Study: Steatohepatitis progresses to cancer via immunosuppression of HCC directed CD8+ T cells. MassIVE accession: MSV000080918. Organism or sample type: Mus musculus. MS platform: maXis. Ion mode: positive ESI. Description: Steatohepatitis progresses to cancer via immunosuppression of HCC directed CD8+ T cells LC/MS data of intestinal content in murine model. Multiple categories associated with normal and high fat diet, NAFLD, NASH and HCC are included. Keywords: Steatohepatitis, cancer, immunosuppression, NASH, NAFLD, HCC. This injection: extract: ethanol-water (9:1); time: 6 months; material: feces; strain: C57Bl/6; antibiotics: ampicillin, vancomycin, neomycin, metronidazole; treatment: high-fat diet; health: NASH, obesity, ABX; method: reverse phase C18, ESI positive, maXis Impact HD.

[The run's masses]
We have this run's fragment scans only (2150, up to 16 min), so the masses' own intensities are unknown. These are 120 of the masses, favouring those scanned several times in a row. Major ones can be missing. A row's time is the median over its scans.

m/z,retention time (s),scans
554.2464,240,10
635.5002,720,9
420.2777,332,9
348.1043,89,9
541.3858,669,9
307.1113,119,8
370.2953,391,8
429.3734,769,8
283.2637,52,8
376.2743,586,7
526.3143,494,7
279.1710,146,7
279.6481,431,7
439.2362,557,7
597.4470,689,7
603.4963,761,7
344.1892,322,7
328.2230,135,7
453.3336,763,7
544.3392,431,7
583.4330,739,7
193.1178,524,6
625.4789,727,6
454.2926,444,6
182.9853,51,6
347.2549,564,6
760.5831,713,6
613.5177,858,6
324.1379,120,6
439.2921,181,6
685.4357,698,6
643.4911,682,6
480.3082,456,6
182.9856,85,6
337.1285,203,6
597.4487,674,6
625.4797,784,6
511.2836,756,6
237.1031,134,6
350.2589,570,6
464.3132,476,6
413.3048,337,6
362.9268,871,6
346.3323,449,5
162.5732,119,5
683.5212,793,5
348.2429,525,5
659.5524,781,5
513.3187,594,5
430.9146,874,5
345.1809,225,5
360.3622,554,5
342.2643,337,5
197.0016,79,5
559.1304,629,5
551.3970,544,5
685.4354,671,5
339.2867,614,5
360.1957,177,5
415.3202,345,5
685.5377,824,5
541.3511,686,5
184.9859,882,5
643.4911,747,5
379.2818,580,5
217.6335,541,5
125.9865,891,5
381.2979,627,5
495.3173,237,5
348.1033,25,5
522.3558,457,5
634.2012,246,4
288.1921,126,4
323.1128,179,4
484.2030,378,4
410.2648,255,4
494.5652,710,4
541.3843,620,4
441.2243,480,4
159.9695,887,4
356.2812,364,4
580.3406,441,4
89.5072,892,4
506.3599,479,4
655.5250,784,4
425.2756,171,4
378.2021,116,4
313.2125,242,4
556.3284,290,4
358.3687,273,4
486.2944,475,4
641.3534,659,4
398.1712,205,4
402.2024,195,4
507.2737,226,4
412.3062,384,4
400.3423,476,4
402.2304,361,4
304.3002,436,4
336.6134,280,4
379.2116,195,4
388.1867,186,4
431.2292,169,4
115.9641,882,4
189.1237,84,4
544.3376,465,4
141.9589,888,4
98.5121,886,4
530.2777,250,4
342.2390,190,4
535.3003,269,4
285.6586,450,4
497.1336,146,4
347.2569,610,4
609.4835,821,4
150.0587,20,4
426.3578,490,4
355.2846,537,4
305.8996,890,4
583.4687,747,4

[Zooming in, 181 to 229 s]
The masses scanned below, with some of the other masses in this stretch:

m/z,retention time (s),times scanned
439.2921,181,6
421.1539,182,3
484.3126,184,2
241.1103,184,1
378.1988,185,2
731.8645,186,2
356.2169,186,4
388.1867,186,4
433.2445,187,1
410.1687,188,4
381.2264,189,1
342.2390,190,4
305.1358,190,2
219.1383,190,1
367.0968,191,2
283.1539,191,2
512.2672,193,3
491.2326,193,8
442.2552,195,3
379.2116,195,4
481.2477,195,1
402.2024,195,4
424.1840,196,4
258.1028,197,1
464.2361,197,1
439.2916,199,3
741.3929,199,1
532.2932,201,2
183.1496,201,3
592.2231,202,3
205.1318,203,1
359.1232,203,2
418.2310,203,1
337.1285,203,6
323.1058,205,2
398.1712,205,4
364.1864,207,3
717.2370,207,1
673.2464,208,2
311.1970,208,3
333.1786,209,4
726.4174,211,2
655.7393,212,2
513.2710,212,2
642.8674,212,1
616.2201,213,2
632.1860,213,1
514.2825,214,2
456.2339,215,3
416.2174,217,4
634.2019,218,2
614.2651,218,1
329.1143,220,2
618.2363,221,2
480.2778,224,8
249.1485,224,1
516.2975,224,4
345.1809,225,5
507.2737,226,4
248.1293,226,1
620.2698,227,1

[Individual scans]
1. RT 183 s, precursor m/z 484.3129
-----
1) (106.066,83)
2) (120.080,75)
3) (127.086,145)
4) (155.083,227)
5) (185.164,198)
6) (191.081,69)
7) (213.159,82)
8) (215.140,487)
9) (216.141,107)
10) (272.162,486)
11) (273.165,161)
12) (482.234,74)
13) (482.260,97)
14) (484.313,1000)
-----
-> Ion formula probably C23H42N5O6+.
Candidates for C23H41N5O6 [M+H]+, with the chance of each:
- CC(C)CC(NC(=O)C(N)C(C)C)C(=O)NCC(=O)N1CCCC1C(=O)NC(C(=O)O)C(C)C 0.11
- CCC(C)C(N)C(=O)NC(C(=O)NCC(=O)N1CCCC1C(=O)NC(C(=O)O)C(C)C)C(C)C (in silico) 0.11
- none of these 0.78
Peak formulas, by exact mass:
- 106.066 C7H8N+
- 120.080 C8H10N+
- 127.086 C6H11N2O+
- 155.083 C7H11N2O2+
- 185.164 C10H21N2O+
- 191.081 C10H11N2O2+
- 213.159 C11H21N2O2+
- 215.140 C10H19N2O3+
- 272.162 C12H22N3O4+
- 484.313 precursor

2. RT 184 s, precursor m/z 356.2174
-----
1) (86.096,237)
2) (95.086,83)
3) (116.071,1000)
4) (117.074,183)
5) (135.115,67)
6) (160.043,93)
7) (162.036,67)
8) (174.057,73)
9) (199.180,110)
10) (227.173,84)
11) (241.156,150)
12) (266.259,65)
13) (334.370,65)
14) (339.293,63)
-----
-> C17H30N3O5+; most likely C17H29N3O5 as [M+H]+. No structure assigned. A better scan would help confirm this.
Peak formulas, by exact mass:
- 86.096 C5H12N+
- 95.086 C7H11+
- 116.071 C5H10NO2+
- 199.180 C11H23N2O+
- 227.173 C12H23N2O2+
- 241.156 C12H21N2O3+

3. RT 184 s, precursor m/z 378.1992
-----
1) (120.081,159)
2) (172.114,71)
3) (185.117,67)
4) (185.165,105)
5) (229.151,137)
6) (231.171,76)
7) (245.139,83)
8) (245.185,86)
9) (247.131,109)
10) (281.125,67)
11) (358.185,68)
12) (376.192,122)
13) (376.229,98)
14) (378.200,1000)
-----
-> Elutes with scan 2, and the two masses fit one molecule, C17H29N3O5, as [M+H]+ there and [M+Na]+ here. That would make the ion C17H29N3NaO5+.
Peak formulas, by exact mass:
- 120.081 C8H10N+
- 185.117 C10H17O3+
- 185.165 C10H21N2O+
- 229.151 C9H22N2NaO3+
- 245.185 C12H25N2O3+
- 378.200 precursor

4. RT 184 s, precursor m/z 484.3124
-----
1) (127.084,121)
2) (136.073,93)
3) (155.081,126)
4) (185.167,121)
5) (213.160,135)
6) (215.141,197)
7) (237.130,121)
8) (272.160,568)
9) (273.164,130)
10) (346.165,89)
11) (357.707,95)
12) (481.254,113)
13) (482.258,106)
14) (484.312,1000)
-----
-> C23H42N5O6+; most likely C23H41N5O6 as [M+H]+. No structure assigned. Likely class: Polypeptides. A better scan would help confirm this.
Candidates for C23H41N5O6 [M+H]+, with the chance of each:
- CC(C)CC(NC(=O)C(N)C(C)C)C(=O)NCC(=O)N1CCCC1C(=O)NC(C(=O)O)C(C)C 0.17
- CCC(C)C(NC(=O)C(N)C(C)C)C(=O)NCC(=O)N1CCCC1C(=O)NC(C(=O)O)C(C)C (in silico) 0.05
- CCC(C)C(N)C(=O)NC(C(=O)NCC(=O)N1CCCC1C(=O)NC(C(=O)O)C(C)C)C(C)C (in silico) 0.03
- none of these 0.75
Peak formulas, by exact mass:
- 155.081 C7H11N2O2+
- 185.167 C10H21N2O+
- 213.160 C11H21N2O2+
- 237.130 C17H17O+
- 272.160 C12H22N3O4+
- 484.312 precursor

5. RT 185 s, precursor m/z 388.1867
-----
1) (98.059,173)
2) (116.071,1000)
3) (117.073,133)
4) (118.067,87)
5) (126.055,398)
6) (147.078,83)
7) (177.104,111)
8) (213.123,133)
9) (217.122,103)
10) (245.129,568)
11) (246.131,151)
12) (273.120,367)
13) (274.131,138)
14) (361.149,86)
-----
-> C20H26N3O5+; most likely C20H25N3O5 as [M+H]+. No structure assigned. Likely class: Carboxylic acids and derivatives. A better scan would help confirm this.
Candidates for C20H25N3O5 [M+H]+, with the chance of each:
- O=CN1CCCC1C(=O)NC(Cc1ccccc1)C(=O)N1CCCC1C(=O)O (in silico) 0.18
- none of these 0.82
Peak formulas, by exact mass:
- 98.059 C5H8NO+
- 116.071 C5H10NO2+
- 118.067 C8H8N+
- 126.055 C6H8NO2+
- 177.104 C10H13N2O+
- 213.123 C10H17N2O3+
- 217.122 C14H17O2+
- 245.129 C14H17N2O2+

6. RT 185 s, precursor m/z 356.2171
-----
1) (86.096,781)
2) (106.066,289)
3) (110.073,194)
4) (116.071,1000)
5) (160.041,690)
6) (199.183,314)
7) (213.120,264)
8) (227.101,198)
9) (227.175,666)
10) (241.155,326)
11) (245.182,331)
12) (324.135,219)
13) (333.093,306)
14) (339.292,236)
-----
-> Ion formula probably C17H30N3O5+. A better scan would help confirm this.

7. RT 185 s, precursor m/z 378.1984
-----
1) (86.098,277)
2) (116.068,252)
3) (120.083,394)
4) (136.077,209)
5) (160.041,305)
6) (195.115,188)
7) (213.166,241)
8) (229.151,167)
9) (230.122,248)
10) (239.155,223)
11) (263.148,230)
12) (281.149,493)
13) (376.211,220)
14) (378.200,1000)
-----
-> Comes out with scan 2, and the two masses fit one molecule, C17H29N3O5, as [M+H]+ there and [M+Na]+ here. So this ion is probably C17H29N3NaO5+.
Peak formulas, by exact mass:
- 86.098 C5H12N+
- 136.077 C8H10NO+
- 213.166 C16H21+
- 229.151 C9H22N2NaO3+
- 239.155 C16H19N2+
- 378.200 precursor

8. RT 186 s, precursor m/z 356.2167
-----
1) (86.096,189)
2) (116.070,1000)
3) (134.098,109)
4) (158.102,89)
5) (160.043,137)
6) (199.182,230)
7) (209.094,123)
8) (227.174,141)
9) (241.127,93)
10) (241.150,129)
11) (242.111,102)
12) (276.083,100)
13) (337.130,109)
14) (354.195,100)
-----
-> C17H30N3O5+; most likely C17H29N3O5 as [M+H]+. No structure assigned. A better scan would help confirm this.
Candidates for C17H29N3O5 [M+H]+, with the chance of each:
- CCCNC1OC1C(=O)NC(C(=O)N1CCCC1C(=O)O)C(C)CC 0.11
- CCCNC(=O)C1OC1NC(C(=O)N1CCCC1C(=O)O)C(C)CC 0.04
- none of these 0.85
Peak formulas, by exact mass:
- 86.096 C5H12N+
- 116.070 C5H10NO2+
- 134.098 C9H12N+
- 199.182 C11H23N2O+
- 209.094 C15H13O+
- 227.174 C12H23N2O2+
- 242.111 C10H16N3O4+

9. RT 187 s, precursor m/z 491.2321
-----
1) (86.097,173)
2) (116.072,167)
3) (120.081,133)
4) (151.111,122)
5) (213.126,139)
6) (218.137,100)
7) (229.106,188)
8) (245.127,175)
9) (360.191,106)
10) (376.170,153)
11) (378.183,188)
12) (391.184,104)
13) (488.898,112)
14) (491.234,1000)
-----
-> Ion formula probably C24H35N4O5S+. A better scan would help confirm this.
Peak formulas, by exact mass:
- 86.097 C5H12N+
- 116.072 C5H10NO2+
- 120.081 C8H10N+
- 151.111 C10H15O+
- 213.126 C15H17O+
- 360.191 C19H26N3O4+
- 376.170 C19H26N3O3S+
- 491.234 precursor

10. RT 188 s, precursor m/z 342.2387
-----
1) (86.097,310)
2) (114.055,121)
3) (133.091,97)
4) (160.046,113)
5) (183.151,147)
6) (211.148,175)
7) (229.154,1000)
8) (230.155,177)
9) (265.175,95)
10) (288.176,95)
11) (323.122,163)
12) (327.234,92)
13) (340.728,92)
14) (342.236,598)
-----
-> [M+H]+ of C17H31N3O4; a weak lead is diprotin A, CCC(C)C(N)C(=O)N1CCCC1C(=O)NC(C(=O)O)C(C)CC or something close to it.
Candidates for C17H31N3O4 [M+H]+, with the chance of each:
- diprotin A, CCC(C)C(N)C(=O)N1CCCC1C(=O)NC(C(=O)O)C(C)CC 0.40
- Leu-Pro-Ile, CCC(C)C(NC(=O)C1CCCN1C(=O)C(N)CC(C)C)C(=O)O 0.07
- Ile-Pro-Leu, CCC(C)C(N)C(=O)N1CCCC1C(=O)NC(CC(C)C)C(=O)O 0.06
- none of these 0.47
Peak formulas, by exact mass:
- 86.097 C5H12N+
- 114.055 C5H8NO2+
- 183.151 C10H19N2O+
- 211.148 C16H19+
- 229.154 C11H21N2O3+
- 230.155 C15H20NO+
- 342.236 precursor

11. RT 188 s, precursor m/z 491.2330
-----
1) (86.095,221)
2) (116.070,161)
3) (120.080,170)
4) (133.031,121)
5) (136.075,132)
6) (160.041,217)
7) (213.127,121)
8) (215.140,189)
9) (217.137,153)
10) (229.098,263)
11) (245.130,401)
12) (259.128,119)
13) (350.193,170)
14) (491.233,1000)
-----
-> Ion formula probably C24H35N4O5S+. A better scan would help confirm this.
Peak formulas, by exact mass:
- 86.095 C5H12N+
- 116.070 C5H10NO2+
- 120.080 C8H10N+
- 133.031 C5H9O2S+
- 136.075 C8H10NO+
- 213.127 C15H17O+
- 215.140 C10H19N2O3+
- 217.137 C10H21N2OS+
- 491.233 precursor

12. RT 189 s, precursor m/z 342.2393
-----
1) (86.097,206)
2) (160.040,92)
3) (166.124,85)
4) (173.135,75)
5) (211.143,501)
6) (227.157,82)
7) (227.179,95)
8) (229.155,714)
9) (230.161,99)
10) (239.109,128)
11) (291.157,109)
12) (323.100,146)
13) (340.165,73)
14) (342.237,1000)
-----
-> C17H32N3O4+; most likely C17H31N3O4 as [M+H]+. No structure assigned.
Peak formulas, by exact mass:
- 86.097 C5H12N+
- 160.040 C9H6NO2+
- 211.143 C11H19N2O2+
- 229.155 C11H21N2O3+
- 342.237 precursor

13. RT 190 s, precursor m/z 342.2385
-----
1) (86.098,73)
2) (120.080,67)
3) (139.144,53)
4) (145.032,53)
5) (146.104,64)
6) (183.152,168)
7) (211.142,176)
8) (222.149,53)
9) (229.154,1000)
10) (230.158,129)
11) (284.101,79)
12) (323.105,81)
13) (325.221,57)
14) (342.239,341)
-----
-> [M+H]+ of C17H31N3O4; a weak lead is diprotin A, CCC(C)C(N)C(=O)N1CCCC1C(=O)NC(C(=O)O)C(C)CC or something close to it. Likely class: Carboxylic acids and derivatives.
Candidates for C17H31N3O4 [M+H]+, with the chance of each:
- diprotin A, CCC(C)C(N)C(=O)N1CCCC1C(=O)NC(C(=O)O)C(C)CC 0.42
- Leu-Pro-Ile, CCC(C)C(NC(=O)C1CCCN1C(=O)C(N)CC(C)C)C(=O)O 0.04
- Ile-Pro-Leu, CCC(C)C(N)C(=O)N1CCCC1C(=O)NC(CC(C)C)C(=O)O 0.04
- CCC(C)C(N)C(=O)N1CCC(C(=O)NC(C(=O)O)C(C)C)CC1 0.03
- CCC(C)C(N)C(=O)N1CCCC1C(=O)NC(C(=O)OC)C(C)C (in silico) 0.03
- none of these 0.44
Peak formulas, by exact mass:
- 86.098 C5H12N+
- 120.080 C8H10N+
- 211.142 C11H19N2O2+
- 222.149 C13H20NO2+
- 229.154 C11H21N2O3+
- 342.239 precursor

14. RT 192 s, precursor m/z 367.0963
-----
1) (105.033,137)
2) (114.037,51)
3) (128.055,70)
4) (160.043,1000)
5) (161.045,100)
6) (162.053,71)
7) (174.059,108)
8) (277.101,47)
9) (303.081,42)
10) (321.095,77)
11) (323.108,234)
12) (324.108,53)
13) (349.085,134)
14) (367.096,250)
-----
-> C16H19N2O6S+; most likely C16H18N2O6S as [M+H]+. No structure assigned.
Candidates for C16H18N2O6S [M+H]+, with the chance of each:
- CC1(C)SC(C(NC(=O)C(=O)c2ccccc2)C(=O)O)NC1C(=O)O (in silico) 0.15
- CC1(C)SC(C(=O)C(NC(=O)c2ccccc2)C(=O)O)NC1C(=O)O (in silico) 0.06
- none of these 0.79
Peak formulas, by exact mass:
- 105.033 C7H5O+
- 114.037 C5H8NS+
- 160.043 C6H10NO2S+
- 162.053 C9H8NO2+
- 174.059 C7H12NO2S+
- 277.101 C14H17N2O2S+
- 303.081 C15H15N2O3S+
- 323.108 C15H19N2O4S+
- 349.085 C16H17N2O5S+
- 367.096 precursor

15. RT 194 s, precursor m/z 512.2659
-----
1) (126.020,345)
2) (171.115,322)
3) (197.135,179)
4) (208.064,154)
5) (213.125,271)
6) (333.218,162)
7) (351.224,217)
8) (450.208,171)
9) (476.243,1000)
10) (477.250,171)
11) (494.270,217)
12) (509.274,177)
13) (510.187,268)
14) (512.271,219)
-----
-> Ion formula probably C26H42NO7S+. A better scan would help confirm this.
Peak formulas, by exact mass:
- 126.020 C5H4NO3+
- 171.115 C13H15+
- 197.135 C12H21S+
- 208.064 C7H14NO4S+
- 333.218 C24H29O+
- 476.243 C26H38NO5S+
- 512.271 precursor

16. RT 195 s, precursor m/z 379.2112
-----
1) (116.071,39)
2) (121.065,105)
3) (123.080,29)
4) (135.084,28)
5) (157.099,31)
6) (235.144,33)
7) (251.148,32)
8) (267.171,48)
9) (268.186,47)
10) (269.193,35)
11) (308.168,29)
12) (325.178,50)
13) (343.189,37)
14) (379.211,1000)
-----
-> Precursor loses 2 H2O to 343.189, 3 H2O to 325.178. By mass alone: 116.071 C5H10NO2+.

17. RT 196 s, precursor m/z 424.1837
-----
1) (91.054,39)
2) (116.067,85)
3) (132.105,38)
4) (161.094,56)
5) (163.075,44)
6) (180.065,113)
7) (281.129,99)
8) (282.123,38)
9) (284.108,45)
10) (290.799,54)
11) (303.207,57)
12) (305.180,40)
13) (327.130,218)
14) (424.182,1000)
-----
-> Candidate ion formulas, none certain: C16H31N3O8P+ 0.09.

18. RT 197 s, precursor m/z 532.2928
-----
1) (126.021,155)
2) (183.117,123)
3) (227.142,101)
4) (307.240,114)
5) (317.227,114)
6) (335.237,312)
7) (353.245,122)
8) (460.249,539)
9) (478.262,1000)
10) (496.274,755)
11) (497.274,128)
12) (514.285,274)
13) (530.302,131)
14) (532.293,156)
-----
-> C26H46NO8S+; most likely C26H45NO8S as [M+H]+. No structure assigned. Likely class: Steroids and steroid derivatives.
Peak formulas, by exact mass:
- 126.021 C2H8NO3S+
- 183.117 C14H15+
- 227.142 C16H19O+
- 307.240 C23H31+
- 353.245 C24H33O2+
- 460.249 C26H38NO4S+
- 478.262 C26H40NO5S+
- 496.274 C26H42NO6S+
- 514.285 C26H44NO7S+
- 532.293 precursor

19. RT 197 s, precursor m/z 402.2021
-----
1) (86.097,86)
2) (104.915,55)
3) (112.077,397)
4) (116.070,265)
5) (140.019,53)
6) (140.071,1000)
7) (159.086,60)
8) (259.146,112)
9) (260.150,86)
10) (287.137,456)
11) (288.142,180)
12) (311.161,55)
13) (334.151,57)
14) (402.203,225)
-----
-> C21H28N3O5+; most likely C21H27N3O5 as [M+H]+. No structure assigned. Likely class: Polypeptides.
Candidates for C21H27N3O5 [M+H]+, with the chance of each:
- CC(=O)N1CCCC1C(=O)NC(Cc1ccccc1)C(=O)N1CCCC1C(=O)O (in silico) 0.23
- none of these 0.77
Peak formulas, by exact mass:
- 86.097 C5H12N+
- 112.077 C6H10NO+
- 116.070 C5H10NO2+
- 140.071 C7H10NO2+
- 260.150 C12H22NO5+
- 287.137 C16H19N2O3+
- 402.203 precursor

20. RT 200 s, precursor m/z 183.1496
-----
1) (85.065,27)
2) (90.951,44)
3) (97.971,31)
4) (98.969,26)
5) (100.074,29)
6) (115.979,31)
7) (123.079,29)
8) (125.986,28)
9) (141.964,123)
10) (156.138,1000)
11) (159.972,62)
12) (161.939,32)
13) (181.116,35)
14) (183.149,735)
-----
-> Ion formula C10H19N2O+; adduct and structure open. May be an in-source fragment.
Peak formulas, by exact mass:
- 156.138 C9H18NO+
- 183.149 precursor

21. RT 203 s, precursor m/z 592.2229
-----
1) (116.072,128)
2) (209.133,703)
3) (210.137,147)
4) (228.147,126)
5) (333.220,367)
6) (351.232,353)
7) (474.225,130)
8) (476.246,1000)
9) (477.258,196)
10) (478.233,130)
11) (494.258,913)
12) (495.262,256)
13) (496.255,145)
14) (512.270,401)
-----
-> Ion formula probably C26H42NO10S2+. Likely class: Steroids and steroid derivatives. A better scan would help confirm this.
Peak formulas, by exact mass:
- 116.072 C5H10NO2+
- 209.133 C16H17+
- 333.220 C24H29O+
- 478.233 C22H40NO6S2+
- 494.258 C26H40NO6S+
- 512.270 C26H42NO7S+

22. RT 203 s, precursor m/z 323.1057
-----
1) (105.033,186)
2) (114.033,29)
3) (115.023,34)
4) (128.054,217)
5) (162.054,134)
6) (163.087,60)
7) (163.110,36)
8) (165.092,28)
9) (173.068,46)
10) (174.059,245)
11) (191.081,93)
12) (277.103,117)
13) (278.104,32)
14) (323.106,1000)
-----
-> Ion formula C15H19N2O4S+; adduct and structure open. Likely class: Carboxylic acids and derivatives.
Peak formulas, by exact mass:
- 105.033 C7H5O+
- 115.023 C5H7OS+
- 128.054 C6H10NS+
- 162.054 C9H8NO2+
- 163.087 C9H11N2O+
- 163.110 C11H15O+
- 165.092 C10H13O2+
- 174.059 C7H12NO2S+
- 191.081 C10H11N2O2+
- 277.103 C14H17N2O2S+
- 323.106 precursor

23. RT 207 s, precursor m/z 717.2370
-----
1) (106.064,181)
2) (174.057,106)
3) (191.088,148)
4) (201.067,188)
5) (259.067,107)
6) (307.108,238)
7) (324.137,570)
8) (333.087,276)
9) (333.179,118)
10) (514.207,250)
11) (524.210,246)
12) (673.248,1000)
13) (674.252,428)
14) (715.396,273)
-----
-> [M+H]+ of C32H40N6O9S2; a weak lead is CC1(C)SC(CN(C(=O)O)C(=O)C(NC(=O)C(NC(=O)C(N)c2ccccc2)C2NC(C(=O)O)C(C)(C)S2)c2ccccc2)NC1C(=O)O or something close to it. Likely class: Carboxylic acids and derivatives. A better scan would help confirm this.
Candidates for C32H40N6O9S2 [M+H]+, with the chance of each:
- CC1(C)SC(CN(C(=O)O)C(=O)C(NC(=O)C(NC(=O)C(N)c2ccccc2)C2NC(C(=O)O)C(C)(C)S2)c2ccccc2)NC1C(=O)O 0.35
- CC1(C)SC(C(NC(=O)C(NC(=O)C(NC(=O)C(N)c2ccccc2)C2NC(C(=O)O)C(C)(C)S2)c2ccccc2)C(=O)O)NC1C(=O)O 0.06
- none of these 0.59
Peak formulas, by exact mass:
- 106.064 C7H8N+
- 673.248 C31H41N6O7S2+

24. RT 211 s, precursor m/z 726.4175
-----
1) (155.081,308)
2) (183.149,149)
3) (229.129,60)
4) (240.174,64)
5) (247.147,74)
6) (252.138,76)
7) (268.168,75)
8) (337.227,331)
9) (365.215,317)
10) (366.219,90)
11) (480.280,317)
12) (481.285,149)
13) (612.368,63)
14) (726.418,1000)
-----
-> Unassigned.

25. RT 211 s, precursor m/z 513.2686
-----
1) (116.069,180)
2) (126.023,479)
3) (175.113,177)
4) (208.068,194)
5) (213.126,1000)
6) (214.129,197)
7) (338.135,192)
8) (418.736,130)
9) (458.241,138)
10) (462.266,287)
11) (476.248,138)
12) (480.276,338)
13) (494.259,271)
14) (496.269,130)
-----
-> Ion formula probably C27H37N4O6+. Another ion of the same compound would help confirm this.
Peak formulas, by exact mass:
- 116.069 C5H10NO2+
- 175.113 C12H15O+
- 338.135 C15H20N3O6+

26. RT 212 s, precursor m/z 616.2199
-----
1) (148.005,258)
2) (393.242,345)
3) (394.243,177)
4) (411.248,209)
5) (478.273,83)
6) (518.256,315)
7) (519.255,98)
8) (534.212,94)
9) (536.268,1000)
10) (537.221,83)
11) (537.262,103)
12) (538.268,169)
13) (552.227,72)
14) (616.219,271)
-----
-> Ion formula probably C26H43NNaO10S2+.
Peak formulas, by exact mass:
- 411.248 C24H36NaO4+
- 518.256 C26H41NNaO6S+
- 519.255 C26H40NaO9+
- 536.268 C26H43NNaO7S+
- 538.268 C25H41NNaO10+
- 616.219 precursor

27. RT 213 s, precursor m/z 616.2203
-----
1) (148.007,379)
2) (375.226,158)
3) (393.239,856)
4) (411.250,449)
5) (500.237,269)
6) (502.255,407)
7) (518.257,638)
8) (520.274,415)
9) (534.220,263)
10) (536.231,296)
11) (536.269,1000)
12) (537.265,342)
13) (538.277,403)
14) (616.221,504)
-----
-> C26H43NNaO10S2+; most likely C26H43NO10S2 as [M+Na]+. No structure assigned. Likely class: Steroids and steroid derivatives. A better scan would help confirm this.
Peak formulas, by exact mass:
- 148.007 C4H6NO3S+
- 518.257 C26H41NNaO6S+
- 520.274 C26H43NNaO6S+
- 536.269 C26H43NNaO7S+
- 537.265 C26H42NaO10+
- 616.221 precursor

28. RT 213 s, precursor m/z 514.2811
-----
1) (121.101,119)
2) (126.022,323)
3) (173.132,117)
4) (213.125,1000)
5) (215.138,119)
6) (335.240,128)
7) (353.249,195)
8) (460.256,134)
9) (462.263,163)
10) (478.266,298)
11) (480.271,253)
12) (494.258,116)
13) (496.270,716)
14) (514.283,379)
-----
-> Ion formula probably C26H44NO7S+. Likely class: Steroids and steroid derivatives.
Candidates for C26H43NO7S [M+H]+, with the chance of each:
- 7-oxo-taurodeoxycholate, CC(CCC(=O)NCCS(=O)(=O)O)C1CCC2C3C(=O)CC4CC(O)CCC4(C)C3CC(O)C12C 0.15
- none of these 0.85
Peak formulas, by exact mass:
- 121.101 C9H13+
- 126.022 C2H8NO3S+
- 173.132 C13H17+
- 213.125 C15H17O+
- 460.256 C26H38NO4S+
- 478.266 C26H40NO5S+
- 496.270 C26H42NO6S+
- 514.283 precursor

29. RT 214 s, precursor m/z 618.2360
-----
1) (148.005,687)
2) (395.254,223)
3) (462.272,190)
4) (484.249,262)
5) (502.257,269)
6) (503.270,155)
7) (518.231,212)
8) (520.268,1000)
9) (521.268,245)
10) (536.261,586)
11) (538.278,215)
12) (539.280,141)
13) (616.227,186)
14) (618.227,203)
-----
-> C26H45NNaO10S2+; most likely C26H45NO10S2 as [M+Na]+. No structure assigned. Likely class: Steroids and steroid derivatives.
Candidates for C26H45NO10S2 [M+Na]+, with the chance of each:
- 3-Sulfocholyltaurine, CC(CCC(=O)NCCS(=O)(=O)O)C1CCC2C3C(O)CC4CC(OS(=O)(=O)O)CCC4(C)C3CC(O)C12C 0.08
- CC(CCC(=O)NCCS(=O)(=O)O)C1CCC2C3C(OS(=O)(=O)O)CC4CC(O)CCC4(C)C3CC(O)C12C 0.04
- none of these 0.88
Peak formulas, by exact mass:
- 520.268 C26H43NNaO6S+
- 521.268 C26H42NaO9+
- 536.261 C26H43NNaO7S+
- 538.278 C26H45NNaO7S+
- 539.280 C26H44NaO10+

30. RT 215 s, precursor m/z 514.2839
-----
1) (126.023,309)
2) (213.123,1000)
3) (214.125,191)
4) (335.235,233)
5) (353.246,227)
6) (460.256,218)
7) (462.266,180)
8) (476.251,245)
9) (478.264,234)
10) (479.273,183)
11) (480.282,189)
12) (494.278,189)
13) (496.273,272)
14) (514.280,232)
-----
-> Ion formula probably C26H44NO7S+.

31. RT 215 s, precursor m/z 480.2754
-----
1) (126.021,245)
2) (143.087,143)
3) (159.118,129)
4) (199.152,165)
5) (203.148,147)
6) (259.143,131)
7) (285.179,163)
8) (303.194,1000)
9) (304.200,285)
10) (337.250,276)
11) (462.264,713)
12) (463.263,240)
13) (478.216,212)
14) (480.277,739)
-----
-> Ion formula probably C26H42NO5S+. A better scan would help confirm this.
Peak formulas, by exact mass:
- 126.021 C2H8NO3S+
- 143.087 C11H11+
- 159.118 C12H15+
- 199.152 C12H23S+
- 203.148 C11H23OS+
- 303.194 C19H27O3+
- 337.250 C24H33O+
- 462.264 C26H40NO4S+
- 480.277 precursor

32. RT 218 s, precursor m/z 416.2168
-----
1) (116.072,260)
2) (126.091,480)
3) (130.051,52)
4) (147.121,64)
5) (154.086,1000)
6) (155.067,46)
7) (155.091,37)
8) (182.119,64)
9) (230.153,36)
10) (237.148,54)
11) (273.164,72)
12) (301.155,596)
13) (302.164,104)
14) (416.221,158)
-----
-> C22H30N3O5+; most likely C22H29N3O5 as [M+H]+. No structure assigned.
Peak formulas, by exact mass:
- 116.072 C5H10NO2+
- 126.091 C7H12NO+
- 130.051 C5H8NO3+
- 154.086 C8H12NO2+
- 155.067 C3H11N2O5+
- 182.119 C10H16NO2+
- 237.148 C14H21O3+
- 273.164 C21H21+
- 301.155 C17H21N2O3+
- 302.164 C20H20N3+
- 416.221 precursor

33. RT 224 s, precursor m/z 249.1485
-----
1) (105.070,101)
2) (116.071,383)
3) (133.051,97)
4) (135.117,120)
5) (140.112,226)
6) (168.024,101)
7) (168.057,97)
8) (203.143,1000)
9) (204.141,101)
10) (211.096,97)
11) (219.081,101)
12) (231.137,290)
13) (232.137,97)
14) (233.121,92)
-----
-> Ion formula C15H21O3+; adduct and structure open.
Peak formulas, by exact mass:
- 105.070 C8H9+
- 135.117 C10H15+
- 203.143 C14H19O+
- 231.137 C15H19O2+

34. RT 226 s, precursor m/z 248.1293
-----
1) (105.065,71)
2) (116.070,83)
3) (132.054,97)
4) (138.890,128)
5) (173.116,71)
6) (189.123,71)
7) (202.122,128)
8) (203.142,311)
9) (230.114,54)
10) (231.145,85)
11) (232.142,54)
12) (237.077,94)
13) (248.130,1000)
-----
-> Ion formula C14H18NO3+; adduct and structure open. A better scan would help confirm this.

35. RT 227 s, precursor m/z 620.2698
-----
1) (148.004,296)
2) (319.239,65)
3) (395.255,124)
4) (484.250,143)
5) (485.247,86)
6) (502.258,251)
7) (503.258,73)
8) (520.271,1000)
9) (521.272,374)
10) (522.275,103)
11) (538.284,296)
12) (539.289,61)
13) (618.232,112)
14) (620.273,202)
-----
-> Ion formula probably C29H42N5O8S+. A better scan would help confirm this.
Candidates for C29H41N5O8S [M+H]+, with the chance of each:
- CSCCC(NC(=O)C(N)CCC(=O)O)C(=O)N1CCCC1C(=O)NC(Cc1ccccc1)C(=O)N1CCCC1C(=O)O (in silico) 0.14
- none of these 0.86

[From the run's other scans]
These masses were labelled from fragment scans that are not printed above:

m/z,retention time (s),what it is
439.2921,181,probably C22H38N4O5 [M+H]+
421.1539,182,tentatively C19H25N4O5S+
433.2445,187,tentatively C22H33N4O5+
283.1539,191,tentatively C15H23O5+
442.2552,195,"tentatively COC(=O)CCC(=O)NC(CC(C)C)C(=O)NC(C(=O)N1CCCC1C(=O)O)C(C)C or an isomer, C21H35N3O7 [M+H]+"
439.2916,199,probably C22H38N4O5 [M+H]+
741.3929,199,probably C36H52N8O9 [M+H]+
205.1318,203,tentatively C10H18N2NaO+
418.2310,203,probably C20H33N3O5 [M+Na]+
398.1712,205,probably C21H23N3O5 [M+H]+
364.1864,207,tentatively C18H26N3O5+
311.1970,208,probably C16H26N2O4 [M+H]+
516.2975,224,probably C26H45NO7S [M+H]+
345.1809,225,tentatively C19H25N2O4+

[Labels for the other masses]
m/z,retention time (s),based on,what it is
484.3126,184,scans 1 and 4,probably C23H41N5O6 [M+H]+
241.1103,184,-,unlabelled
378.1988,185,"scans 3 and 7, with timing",probably [M+Na]+ of the molecule that gives 356.2169 (C17H29N3O5)
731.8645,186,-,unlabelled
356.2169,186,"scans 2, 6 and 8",probably C17H29N3O5 [M+H]+
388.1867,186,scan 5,probably C20H25N3O5 [M+H]+
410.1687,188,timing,probably [M+Na]+ of the molecule that gives 388.1867 (C20H25N3O5)
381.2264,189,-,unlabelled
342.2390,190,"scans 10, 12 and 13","tentatively diprotin A or an isomer, C17H31N3O4 [M+H]+"
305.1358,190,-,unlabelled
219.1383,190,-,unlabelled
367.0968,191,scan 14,probably C16H18N2O6S [M+H]+
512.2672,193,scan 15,tentatively C26H42NO7S+
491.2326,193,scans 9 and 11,tentatively C24H35N4O5S+
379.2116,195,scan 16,unlabelled
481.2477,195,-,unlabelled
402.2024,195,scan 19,probably C21H27N3O5 [M+H]+
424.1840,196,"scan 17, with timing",probably [M+Na]+ of the molecule that gives 402.2024 (C21H27N3O5)
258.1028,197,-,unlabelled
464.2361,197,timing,probably [M+Na]+ of the molecule that gives 442.2552 (C21H35N3O7)
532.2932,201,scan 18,probably C26H45NO8S [M+H]+
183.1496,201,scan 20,C10H19N2O+
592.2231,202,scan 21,tentatively C26H42NO10S2+
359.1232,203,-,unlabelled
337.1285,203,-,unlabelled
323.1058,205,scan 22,C15H19N2O4S+
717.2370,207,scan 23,"tentatively CC1(C)SC(CN(C(=O)O)C(=O)C(NC(=O)C(NC(=O)C(N)c2ccccc2)C2NC(C(=O)O)C(C)(C)S2)c2ccccc2)NC1C(=O)O or an isomer, C32H40N6O9S2 [M+H]+"
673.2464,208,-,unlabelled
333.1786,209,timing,probably [M+Na]+ of the molecule that gives 311.1970 (C16H26N2O4)
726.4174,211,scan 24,unlabelled
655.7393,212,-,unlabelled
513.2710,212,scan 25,tentatively C27H37N4O6+
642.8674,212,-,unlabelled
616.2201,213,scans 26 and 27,probably C26H43NO10S2 [M+Na]+
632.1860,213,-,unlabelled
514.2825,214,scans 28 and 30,tentatively C26H44NO7S+
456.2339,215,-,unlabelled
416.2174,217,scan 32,probably C22H29N3O5 [M+H]+
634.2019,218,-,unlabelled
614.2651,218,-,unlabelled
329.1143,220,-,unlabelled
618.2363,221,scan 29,probably C26H45NO10S2 [M+Na]+
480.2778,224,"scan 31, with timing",probably [M+H-2H2O]+ of the molecule that gives 516.2975 (C26H45NO7S)
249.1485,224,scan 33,C15H21O3+
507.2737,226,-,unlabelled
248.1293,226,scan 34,probably C14H18NO3+
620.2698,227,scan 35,tentatively C29H42N5O8S+

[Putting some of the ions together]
- At 186 s, 2 masses probably come from one molecule, C17H29N3O5: 356.2169 [M+H]+ and 378.1988 [M+Na]+.
- At 186 s, 2 masses probably come from one molecule, C20H25N3O5: 388.1867 [M+H]+ and 410.1687 [M+Na]+.
- At 195 s, 2 masses probably come from one molecule, tentatively COC(=O)CCC(=O)NC(CC(C)C)C(=O)NC(C(=O)N1CCCC1C(=O)O)C(C)C or an isomer (C21H35N3O7): 442.2552 [M+H]+ and 464.2361 [M+Na]+.
- At 195 s, 2 masses probably come from one molecule, C21H27N3O5: 402.2024 [M+H]+ and 424.1840 [M+Na]+.
- At 208 s, 2 masses probably come from one molecule, C16H26N2O4: 311.1970 [M+H]+ and 333.1786 [M+Na]+.
- At 224 s, 2 masses probably come from one molecule, C26H45NO7S: 516.2975 [M+H]+ and 480.2778 [M+H-2H2O]+.